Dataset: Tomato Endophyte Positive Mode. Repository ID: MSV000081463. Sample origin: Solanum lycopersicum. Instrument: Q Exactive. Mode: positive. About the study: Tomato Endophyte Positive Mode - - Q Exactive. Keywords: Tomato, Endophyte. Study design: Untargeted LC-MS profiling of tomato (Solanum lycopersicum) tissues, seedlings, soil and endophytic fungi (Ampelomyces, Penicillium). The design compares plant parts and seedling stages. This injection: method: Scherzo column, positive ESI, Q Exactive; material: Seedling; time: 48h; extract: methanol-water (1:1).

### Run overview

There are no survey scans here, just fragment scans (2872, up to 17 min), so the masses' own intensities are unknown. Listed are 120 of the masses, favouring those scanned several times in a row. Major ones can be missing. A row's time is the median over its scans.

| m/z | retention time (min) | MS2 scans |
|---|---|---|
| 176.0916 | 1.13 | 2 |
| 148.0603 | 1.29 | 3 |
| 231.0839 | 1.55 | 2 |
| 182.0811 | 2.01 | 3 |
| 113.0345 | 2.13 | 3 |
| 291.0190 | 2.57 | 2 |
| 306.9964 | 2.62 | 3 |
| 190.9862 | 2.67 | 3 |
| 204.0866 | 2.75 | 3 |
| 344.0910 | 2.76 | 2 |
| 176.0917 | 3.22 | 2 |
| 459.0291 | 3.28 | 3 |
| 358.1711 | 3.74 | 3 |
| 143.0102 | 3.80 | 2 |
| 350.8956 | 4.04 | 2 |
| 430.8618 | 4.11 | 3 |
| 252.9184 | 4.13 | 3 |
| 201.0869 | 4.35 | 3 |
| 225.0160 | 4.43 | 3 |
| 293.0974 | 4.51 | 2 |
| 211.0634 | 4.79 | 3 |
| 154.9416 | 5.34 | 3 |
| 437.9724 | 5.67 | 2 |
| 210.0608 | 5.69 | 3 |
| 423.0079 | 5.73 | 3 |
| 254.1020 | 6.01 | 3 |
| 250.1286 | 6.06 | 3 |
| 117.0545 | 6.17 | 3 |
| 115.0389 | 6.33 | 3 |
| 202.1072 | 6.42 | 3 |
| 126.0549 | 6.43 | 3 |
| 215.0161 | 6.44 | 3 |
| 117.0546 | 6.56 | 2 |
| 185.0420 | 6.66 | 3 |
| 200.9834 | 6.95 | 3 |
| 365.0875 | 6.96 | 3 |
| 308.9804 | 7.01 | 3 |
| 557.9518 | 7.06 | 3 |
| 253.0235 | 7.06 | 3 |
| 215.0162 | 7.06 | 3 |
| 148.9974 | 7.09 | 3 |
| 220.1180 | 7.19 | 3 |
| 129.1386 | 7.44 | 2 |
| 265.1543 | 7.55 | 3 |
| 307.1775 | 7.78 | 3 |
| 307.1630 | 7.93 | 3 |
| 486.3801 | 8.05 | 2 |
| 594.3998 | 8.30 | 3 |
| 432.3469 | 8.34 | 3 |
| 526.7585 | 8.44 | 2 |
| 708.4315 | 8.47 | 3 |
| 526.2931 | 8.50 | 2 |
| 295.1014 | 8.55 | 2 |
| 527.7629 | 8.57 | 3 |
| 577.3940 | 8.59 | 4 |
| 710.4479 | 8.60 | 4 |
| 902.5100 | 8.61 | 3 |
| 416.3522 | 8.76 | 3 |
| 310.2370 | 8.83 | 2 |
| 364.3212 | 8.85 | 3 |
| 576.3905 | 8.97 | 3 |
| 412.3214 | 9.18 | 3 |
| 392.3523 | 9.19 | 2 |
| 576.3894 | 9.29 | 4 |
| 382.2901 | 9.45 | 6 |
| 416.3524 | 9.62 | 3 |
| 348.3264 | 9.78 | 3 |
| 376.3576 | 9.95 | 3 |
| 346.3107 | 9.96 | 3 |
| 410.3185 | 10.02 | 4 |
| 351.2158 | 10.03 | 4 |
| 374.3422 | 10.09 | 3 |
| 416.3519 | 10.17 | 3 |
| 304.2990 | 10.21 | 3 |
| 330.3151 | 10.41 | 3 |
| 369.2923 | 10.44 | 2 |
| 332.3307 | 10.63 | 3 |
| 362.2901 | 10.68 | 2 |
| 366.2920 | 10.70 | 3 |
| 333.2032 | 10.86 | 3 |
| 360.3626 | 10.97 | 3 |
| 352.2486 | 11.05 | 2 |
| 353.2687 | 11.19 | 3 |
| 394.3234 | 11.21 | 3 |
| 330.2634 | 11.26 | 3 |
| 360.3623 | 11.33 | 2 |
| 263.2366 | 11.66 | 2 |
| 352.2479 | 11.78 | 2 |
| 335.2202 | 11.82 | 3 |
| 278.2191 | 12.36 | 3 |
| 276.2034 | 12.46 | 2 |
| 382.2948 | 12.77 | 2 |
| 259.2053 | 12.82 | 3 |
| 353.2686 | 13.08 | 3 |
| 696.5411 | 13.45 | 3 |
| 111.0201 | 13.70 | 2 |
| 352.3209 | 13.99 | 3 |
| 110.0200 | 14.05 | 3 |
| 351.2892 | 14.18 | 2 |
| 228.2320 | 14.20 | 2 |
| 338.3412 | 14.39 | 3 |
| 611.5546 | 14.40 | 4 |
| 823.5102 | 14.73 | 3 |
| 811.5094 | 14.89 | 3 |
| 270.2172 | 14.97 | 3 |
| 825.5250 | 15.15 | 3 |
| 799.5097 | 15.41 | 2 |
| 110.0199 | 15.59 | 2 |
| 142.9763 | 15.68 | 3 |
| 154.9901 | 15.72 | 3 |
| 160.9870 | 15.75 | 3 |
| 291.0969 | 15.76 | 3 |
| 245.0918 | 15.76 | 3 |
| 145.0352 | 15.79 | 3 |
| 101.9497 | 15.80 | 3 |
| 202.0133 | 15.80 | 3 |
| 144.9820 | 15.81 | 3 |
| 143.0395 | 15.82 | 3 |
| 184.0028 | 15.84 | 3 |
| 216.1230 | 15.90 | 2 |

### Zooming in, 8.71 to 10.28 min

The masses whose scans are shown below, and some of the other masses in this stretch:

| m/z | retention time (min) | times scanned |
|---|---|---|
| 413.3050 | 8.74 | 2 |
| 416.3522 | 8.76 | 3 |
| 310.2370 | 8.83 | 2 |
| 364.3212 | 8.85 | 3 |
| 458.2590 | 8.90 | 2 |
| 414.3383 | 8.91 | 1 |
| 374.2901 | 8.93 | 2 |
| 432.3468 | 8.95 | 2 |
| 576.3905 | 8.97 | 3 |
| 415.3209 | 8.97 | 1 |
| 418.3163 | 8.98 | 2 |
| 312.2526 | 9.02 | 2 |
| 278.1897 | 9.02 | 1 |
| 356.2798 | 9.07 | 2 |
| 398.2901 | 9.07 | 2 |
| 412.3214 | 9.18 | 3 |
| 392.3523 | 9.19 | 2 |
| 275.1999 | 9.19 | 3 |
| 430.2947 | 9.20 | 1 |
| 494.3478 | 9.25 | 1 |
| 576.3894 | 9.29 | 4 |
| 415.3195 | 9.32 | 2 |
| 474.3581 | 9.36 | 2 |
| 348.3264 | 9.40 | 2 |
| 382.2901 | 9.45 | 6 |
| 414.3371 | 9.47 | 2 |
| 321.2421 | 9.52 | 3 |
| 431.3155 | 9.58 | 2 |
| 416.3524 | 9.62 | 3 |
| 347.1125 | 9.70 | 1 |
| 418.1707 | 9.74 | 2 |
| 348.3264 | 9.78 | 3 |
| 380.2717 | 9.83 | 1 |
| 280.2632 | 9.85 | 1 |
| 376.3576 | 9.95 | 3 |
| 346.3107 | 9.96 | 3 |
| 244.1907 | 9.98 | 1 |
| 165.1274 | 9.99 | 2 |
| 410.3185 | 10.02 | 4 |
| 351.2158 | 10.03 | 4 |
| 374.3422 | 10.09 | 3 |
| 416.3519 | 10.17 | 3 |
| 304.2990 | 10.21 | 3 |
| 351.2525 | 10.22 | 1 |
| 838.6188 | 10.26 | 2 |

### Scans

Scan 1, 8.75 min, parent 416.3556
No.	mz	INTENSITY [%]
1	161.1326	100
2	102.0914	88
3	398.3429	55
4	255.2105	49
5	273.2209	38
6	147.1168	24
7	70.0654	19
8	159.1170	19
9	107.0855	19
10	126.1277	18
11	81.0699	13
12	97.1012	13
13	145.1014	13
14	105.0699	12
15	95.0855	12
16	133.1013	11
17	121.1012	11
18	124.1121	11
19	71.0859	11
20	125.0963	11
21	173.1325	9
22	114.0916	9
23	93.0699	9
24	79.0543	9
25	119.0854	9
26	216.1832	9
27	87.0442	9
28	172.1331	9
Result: Small ions: 173.1325 C13H17+, 172.1331 C9H18NO2+, 161.1326 C12H17+, 159.1170 C12H15+, 147.1168 C11H15+, 145.1014 C11H13+, 133.1013 C10H13+, 126.1277 C8H16N+, 125.0963 C8H13O+, 124.1121 C8H14N+, 121.1012 C9H13+, 119.0854 C9H11+, 114.0916 C6H12NO+, 107.0855 C8H11+, 105.0699 C8H9+, 102.0914 C5H12NO+, 97.1012 C7H13+, 95.0855 C7H11+, 93.0699 C7H9+, 87.0442 C4H7O2+, 81.0699 C6H9+, 79.0543 C6H7+, 71.0859 C5H11+, 70.0654 C4H8N+.

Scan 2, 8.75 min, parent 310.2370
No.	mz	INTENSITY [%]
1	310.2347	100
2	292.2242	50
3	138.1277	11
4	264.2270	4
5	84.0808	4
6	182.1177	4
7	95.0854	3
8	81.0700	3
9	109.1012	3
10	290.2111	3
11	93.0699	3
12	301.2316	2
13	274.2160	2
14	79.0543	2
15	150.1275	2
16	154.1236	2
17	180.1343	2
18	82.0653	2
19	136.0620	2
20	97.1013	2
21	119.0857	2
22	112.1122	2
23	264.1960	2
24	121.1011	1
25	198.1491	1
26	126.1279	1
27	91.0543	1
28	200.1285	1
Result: Small ions: 138.1277 C9H16N+, 109.1012 C8H13+, 95.0854 C7H11+, 93.0699 C7H9+, 84.0808 C5H10N+, 81.0700 C6H9+.

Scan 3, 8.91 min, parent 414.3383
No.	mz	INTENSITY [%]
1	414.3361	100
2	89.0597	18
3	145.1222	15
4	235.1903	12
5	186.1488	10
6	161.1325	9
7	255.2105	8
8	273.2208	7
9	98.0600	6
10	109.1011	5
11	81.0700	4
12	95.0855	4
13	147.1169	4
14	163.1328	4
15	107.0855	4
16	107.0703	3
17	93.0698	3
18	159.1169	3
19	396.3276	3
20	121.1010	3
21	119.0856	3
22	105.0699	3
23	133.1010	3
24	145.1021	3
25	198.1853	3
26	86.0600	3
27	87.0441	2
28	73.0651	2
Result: Tentative composition C27H44NO2+. Likely class: Steroids and steroid derivatives. A better scan would help confirm this.
Peaks: 73.0651 C4H9O+; 81.0700 C6H9+; 86.0600 C4H8NO+; 87.0441 C4H7O2+; 93.0698 C7H9+; 95.0855 C7H11+; 98.0600 C5H8NO+; 105.0699 C8H9+; 107.0855 C8H11+; 109.1011 C8H13+; 119.0856 C9H11+; 121.1010 C9H13+; 133.1010 C10H13+; 145.1021 C11H13+; 145.1222 C8H17O2+; 147.1169 C11H15+; 159.1169 C12H15+; 161.1325 C12H17+; 186.1488 C10H20NO2+; 198.1853 C12H24NO+; 255.2105 C19H27+; 273.2208 C19H29O+; 396.3276 C27H42NO+; 414.3361 precursor

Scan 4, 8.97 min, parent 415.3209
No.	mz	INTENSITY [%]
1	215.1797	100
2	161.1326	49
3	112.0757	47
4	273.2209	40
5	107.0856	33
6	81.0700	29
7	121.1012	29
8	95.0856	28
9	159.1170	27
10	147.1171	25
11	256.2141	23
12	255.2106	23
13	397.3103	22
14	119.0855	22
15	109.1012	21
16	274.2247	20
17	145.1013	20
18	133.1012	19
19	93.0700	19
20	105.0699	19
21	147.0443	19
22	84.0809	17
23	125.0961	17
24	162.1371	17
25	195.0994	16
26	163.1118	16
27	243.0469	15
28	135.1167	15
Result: Losses from the precursor: H2O to 397.3103. Small ions: 163.1118 C11H15O+, 161.1326 C12H17+, 159.1170 C12H15+, 147.1171 C11H15+, 145.1013 C11H13+, 135.1167 C10H15+, 133.1012 C10H13+, 125.0961 C8H13O+, 121.1012 C9H13+, 119.0855 C9H11+, 112.0757 C6H10NO+, 109.1012 C8H13+, 107.0856 C8H11+, 105.0699 C8H9+, 95.0856 C7H11+, 93.0700 C7H9+, 84.0809 C5H10N+, 81.0700 C6H9+.

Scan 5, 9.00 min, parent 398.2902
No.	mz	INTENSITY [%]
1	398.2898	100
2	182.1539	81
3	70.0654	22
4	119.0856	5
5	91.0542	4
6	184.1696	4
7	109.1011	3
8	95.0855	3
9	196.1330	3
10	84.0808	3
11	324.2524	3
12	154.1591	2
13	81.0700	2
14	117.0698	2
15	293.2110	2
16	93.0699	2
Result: Ion formula C22H40NO5+; adduct and structure open. A better scan would help confirm this.
Peaks: 70.0654 C4H8N+; 91.0542 C7H7+; 119.0856 C9H11+; 182.1539 C11H20NO+; 184.1696 C11H22NO+; 398.2898 precursor

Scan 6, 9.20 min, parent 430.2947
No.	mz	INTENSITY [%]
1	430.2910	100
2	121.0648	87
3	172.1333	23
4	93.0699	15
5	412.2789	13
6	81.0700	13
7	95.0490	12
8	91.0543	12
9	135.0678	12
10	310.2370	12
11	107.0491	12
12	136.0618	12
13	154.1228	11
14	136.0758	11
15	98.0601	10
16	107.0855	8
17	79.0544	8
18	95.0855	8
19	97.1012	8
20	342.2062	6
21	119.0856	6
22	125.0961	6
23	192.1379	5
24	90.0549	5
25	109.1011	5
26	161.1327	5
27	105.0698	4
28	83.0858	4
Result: Formula candidates: C26H40NO4+ 0.78. Assuming C26H40NO4+: fragment formulas: 342.2062 C21H28NO3+, 310.2370 C18H32NO3+, 192.1379 C12H18NO+, 172.1333 C9H18NO2+, 161.1327 C12H17+, 154.1228 C9H16NO+, 136.0758 C8H10NO+, 125.0961 C8H13O+, 121.0648 C8H9O+, 119.0856 C9H11+, 109.1011 C8H13+, 107.0855 C8H11+, 107.0491 C7H7O+, 105.0698 C8H9+, 98.0601 C5H8NO+, 97.1012 C7H13+, 95.0855 C7H11+, 95.0490 C6H7O+, 93.0699 C7H9+, 91.0543 C7H7+, 90.0549 C3H8NO2+, 83.0858 C6H11+, 81.0700 C6H9+, 79.0544 C6H7+.

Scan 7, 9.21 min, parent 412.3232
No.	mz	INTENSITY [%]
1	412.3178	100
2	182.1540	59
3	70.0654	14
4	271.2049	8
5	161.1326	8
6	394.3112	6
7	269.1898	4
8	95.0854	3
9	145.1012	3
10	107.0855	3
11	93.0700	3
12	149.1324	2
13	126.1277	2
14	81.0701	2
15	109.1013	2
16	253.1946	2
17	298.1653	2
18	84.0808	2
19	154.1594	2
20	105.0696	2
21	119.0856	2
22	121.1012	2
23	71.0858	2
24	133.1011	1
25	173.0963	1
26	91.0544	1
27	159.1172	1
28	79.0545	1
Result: Small ions: 161.1326 C12H17+, 95.0854 C7H11+, 70.0654 C4H8N+. Formula candidates: C24H46NO2S+ 0.10.

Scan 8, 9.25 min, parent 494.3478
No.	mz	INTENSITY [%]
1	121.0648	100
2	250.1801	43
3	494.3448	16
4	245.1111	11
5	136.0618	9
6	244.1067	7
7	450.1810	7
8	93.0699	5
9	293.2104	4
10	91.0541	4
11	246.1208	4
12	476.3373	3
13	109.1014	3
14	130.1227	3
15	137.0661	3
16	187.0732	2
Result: Small ions: 136.0618 C5H6N5+, 121.0648 C8H9O+, 93.0699 C7H9+.

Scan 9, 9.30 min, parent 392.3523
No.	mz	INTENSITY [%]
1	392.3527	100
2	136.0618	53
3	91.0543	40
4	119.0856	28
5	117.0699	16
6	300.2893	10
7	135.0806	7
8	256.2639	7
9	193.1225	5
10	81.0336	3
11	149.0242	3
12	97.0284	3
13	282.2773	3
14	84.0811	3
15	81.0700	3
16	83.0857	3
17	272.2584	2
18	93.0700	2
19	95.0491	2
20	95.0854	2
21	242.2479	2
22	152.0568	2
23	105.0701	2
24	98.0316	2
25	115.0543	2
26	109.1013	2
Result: Tentative composition C25H46NO2+.
Peaks: 81.0336 C5H5O+; 81.0700 C6H9+; 83.0857 C6H11+; 84.0811 C5H10N+; 91.0543 C7H7+; 93.0700 C7H9+; 97.0284 C5H5O2+; 117.0699 C9H9+; 119.0856 C9H11+; 135.0806 C9H11O+; 193.1225 C12H17O2+; 256.2639 C16H34NO+; 272.2584 C16H34NO2+; 300.2893 C18H38NO2+; 392.3527 precursor

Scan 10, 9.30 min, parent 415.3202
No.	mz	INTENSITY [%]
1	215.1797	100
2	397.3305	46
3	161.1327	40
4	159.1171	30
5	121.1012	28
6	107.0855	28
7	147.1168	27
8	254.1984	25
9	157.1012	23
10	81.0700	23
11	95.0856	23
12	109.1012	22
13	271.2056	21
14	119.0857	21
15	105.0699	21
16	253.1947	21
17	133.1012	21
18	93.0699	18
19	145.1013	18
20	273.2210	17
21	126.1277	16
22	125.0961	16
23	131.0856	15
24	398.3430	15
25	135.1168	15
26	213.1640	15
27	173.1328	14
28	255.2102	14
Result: Small ions: 173.1328 C13H17+, 161.1327 C12H17+, 159.1171 C12H15+, 157.1012 C12H13+, 147.1168 C11H15+, 145.1013 C11H13+, 135.1168 C10H15+, 133.1012 C10H13+, 131.0856 C10H11+, 126.1277 C8H16N+, 125.0961 C8H13O+, 121.1012 C9H13+, 119.0857 C9H11+, 109.1012 C8H13+, 107.0855 C8H11+, 105.0699 C8H9+, 95.0856 C7H11+, 93.0699 C7H9+, 81.0700 C6H9+.

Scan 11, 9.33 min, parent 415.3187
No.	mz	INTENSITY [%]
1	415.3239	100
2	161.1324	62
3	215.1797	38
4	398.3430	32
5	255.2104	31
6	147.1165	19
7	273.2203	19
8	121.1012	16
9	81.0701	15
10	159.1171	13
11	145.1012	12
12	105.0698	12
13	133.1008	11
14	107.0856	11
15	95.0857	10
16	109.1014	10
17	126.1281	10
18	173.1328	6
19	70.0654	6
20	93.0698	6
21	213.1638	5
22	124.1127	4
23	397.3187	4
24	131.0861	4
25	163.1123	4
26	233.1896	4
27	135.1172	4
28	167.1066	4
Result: Small ions: 173.1328 C13H17+, 163.1123 C11H15O+, 161.1324 C12H17+, 159.1171 C12H15+, 147.1165 C11H15+, 145.1012 C11H13+, 135.1172 C10H15+, 133.1008 C10H13+, 131.0861 C10H11+, 126.1281 C8H16N+, 124.1127 C8H14N+, 121.1012 C9H13+, 109.1014 C8H13+, 107.0856 C8H11+, 105.0698 C8H9+, 95.0857 C7H11+, 93.0698 C7H9+, 81.0701 C6H9+, 70.0654 C4H8N+.

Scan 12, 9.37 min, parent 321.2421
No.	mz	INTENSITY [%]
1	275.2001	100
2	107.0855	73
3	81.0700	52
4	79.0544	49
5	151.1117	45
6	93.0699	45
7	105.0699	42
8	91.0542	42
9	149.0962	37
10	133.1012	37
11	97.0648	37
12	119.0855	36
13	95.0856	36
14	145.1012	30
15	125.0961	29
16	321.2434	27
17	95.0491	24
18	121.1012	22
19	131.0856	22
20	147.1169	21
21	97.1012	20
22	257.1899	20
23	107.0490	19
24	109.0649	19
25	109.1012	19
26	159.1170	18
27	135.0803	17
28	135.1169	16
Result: Tentatively the lipid FA 18:4;O ethyl ester (C20H32O3, [M+H]+).
Peaks: 79.0544 C6H7+; 81.0700 C6H9+; 91.0542 C7H7+; 93.0699 C7H9+; 95.0491 C6H7O+; 95.0856 C7H11+; 97.0648 C6H9O+; 97.1012 C7H13+; 105.0699 C8H9+; 107.0490 C7H7O+; 107.0855 C8H11+; 109.0649 C7H9O+; 109.1012 C8H13+; 119.0855 C9H11+; 121.1012 C9H13+; 125.0961 C8H13O+; 131.0856 C10H11+; 133.1012 C10H13+; 135.0803 C9H11O+; 135.1169 C10H15+; 145.1012 C11H13+; 147.1169 C11H15+; 149.0962 C10H13O+; 151.1117 C10H15O+; 159.1170 C12H15+; 257.1899 C18H25O+; 275.2001 C18H27O2+; 321.2434 precursor

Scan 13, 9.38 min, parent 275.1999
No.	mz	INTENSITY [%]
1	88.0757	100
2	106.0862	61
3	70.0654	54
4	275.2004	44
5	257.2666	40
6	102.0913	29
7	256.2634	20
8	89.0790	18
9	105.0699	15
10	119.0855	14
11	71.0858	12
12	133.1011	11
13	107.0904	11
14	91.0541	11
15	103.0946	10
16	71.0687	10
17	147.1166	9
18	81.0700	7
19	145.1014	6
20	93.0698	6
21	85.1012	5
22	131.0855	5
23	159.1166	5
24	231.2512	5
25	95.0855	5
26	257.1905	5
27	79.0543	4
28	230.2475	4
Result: Small ions: 147.1166 C11H15+, 145.1014 C11H13+, 133.1011 C10H13+, 131.0855 C10H11+, 119.0855 C9H11+, 105.0699 C8H9+, 93.0698 C7H9+, 91.0541 C7H7+, 85.1012 C6H13+, 81.0700 C6H9+, 71.0858 C5H11+, 70.0654 C4H8N+.

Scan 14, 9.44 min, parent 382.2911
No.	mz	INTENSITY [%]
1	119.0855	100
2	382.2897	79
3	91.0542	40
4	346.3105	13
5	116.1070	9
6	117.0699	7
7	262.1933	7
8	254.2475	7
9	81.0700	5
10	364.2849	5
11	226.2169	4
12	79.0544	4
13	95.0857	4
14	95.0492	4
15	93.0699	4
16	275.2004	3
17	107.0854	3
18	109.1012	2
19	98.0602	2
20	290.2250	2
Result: Small ions: 119.0855 C9H11+, 117.0699 C9H9+, 116.1070 C6H14NO+, 91.0542 C7H7+, 81.0700 C6H9+.

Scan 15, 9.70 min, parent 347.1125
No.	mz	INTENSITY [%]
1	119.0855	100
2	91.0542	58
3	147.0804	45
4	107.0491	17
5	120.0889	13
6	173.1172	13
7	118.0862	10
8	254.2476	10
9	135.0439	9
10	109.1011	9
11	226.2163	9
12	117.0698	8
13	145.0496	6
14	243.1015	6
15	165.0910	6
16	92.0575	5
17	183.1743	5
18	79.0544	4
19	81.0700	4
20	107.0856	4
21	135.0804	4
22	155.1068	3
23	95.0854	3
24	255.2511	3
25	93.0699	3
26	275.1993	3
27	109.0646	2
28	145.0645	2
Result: Tentative composition C18H19O7+.
Peaks: 79.0544 C6H7+; 81.0700 C6H9+; 91.0542 C7H7+; 107.0491 C7H7O+; 109.1011 C8H13+; 117.0698 C9H9+; 119.0855 C9H11+; 135.0439 C8H7O2+; 145.0496 C6H9O4+; 147.0804 C10H11O+; 165.0910 C10H13O2+; 243.1015 C15H15O3+

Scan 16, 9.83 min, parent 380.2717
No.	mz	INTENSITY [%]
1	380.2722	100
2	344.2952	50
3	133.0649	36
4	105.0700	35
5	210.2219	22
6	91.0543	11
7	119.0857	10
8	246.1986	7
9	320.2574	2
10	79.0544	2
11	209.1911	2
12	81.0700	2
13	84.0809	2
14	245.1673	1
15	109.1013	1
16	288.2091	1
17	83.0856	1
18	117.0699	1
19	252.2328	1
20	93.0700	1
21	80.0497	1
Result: Losses from the precursor: HCl to 344.2952. Small ions: 119.0857 C9H11+, 105.0700 C8H9+, 91.0543 C7H7+.

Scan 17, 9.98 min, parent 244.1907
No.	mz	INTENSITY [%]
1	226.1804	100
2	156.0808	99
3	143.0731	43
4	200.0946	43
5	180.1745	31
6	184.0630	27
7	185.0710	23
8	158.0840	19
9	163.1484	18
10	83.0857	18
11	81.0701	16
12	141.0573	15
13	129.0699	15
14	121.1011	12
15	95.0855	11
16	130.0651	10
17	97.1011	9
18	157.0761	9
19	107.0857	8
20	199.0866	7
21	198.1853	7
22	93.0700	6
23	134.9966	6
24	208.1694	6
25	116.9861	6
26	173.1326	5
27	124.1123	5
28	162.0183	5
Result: Ion C13H26NO3+, likely [M+H]+ of C13H25NO3; structure open.

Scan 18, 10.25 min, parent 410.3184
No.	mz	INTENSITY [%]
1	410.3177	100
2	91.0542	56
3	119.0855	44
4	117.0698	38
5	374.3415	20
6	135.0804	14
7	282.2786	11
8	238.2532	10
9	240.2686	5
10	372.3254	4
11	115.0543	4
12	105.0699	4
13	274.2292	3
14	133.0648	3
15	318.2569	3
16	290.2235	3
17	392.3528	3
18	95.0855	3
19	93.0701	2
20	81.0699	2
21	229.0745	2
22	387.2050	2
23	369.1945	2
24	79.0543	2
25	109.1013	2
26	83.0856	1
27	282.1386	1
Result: Losses from the precursor: HCl to 374.3415. Small ions: 135.0804 C9H11O+, 119.0855 C9H11+, 117.0698 C9H9+, 115.0543 C9H7+, 105.0699 C8H9+, 91.0542 C7H7+.

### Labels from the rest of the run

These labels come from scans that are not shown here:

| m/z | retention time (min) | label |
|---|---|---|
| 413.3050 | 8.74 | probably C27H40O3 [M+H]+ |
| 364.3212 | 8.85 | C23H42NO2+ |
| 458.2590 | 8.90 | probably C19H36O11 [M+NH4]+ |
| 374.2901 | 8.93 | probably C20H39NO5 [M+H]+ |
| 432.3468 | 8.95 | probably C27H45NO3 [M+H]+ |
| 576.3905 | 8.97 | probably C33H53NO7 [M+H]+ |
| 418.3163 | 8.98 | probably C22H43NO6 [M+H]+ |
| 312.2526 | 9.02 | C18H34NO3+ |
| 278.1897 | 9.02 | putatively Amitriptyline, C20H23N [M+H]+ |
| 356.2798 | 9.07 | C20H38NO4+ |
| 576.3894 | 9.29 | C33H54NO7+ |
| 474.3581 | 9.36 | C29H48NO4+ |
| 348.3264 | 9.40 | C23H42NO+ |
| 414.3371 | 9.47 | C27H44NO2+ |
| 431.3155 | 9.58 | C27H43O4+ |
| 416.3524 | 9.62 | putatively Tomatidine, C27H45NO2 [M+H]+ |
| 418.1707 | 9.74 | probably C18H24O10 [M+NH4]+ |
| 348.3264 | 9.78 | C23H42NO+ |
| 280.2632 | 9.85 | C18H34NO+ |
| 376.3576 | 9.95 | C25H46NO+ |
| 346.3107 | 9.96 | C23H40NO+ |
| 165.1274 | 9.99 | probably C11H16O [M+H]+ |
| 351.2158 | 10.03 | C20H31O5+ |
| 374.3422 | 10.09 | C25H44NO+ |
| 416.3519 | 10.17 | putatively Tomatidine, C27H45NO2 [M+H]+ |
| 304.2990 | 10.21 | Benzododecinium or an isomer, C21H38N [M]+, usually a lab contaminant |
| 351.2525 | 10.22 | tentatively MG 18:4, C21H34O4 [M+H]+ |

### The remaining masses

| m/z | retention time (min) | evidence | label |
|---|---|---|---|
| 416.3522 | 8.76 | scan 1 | not assigned |
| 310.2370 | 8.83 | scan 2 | not assigned |
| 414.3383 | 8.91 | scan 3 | tentatively C27H44NO2+ |
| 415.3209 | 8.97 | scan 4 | not assigned |
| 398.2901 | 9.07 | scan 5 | probably C22H40NO5+ |
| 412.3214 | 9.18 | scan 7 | not assigned |
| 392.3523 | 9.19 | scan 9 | tentatively C25H46NO2+ |
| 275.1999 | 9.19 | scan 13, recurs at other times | not assigned (perhaps background, or a peak's tail) |
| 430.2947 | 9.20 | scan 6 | not assigned |
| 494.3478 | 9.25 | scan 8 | not assigned |
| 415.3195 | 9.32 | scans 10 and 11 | not assigned |
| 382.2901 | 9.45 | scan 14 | not assigned |
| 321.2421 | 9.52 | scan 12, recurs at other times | tentatively FA 18:4;O ethyl ester, C20H32O3 [M+H]+ (perhaps background, or a peak's tail) |
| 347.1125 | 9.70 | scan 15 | tentatively C18H19O7+ |
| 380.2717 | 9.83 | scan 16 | not assigned |
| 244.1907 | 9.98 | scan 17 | probably C13H25NO3 [M+H]+ |
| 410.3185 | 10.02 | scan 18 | not assigned |
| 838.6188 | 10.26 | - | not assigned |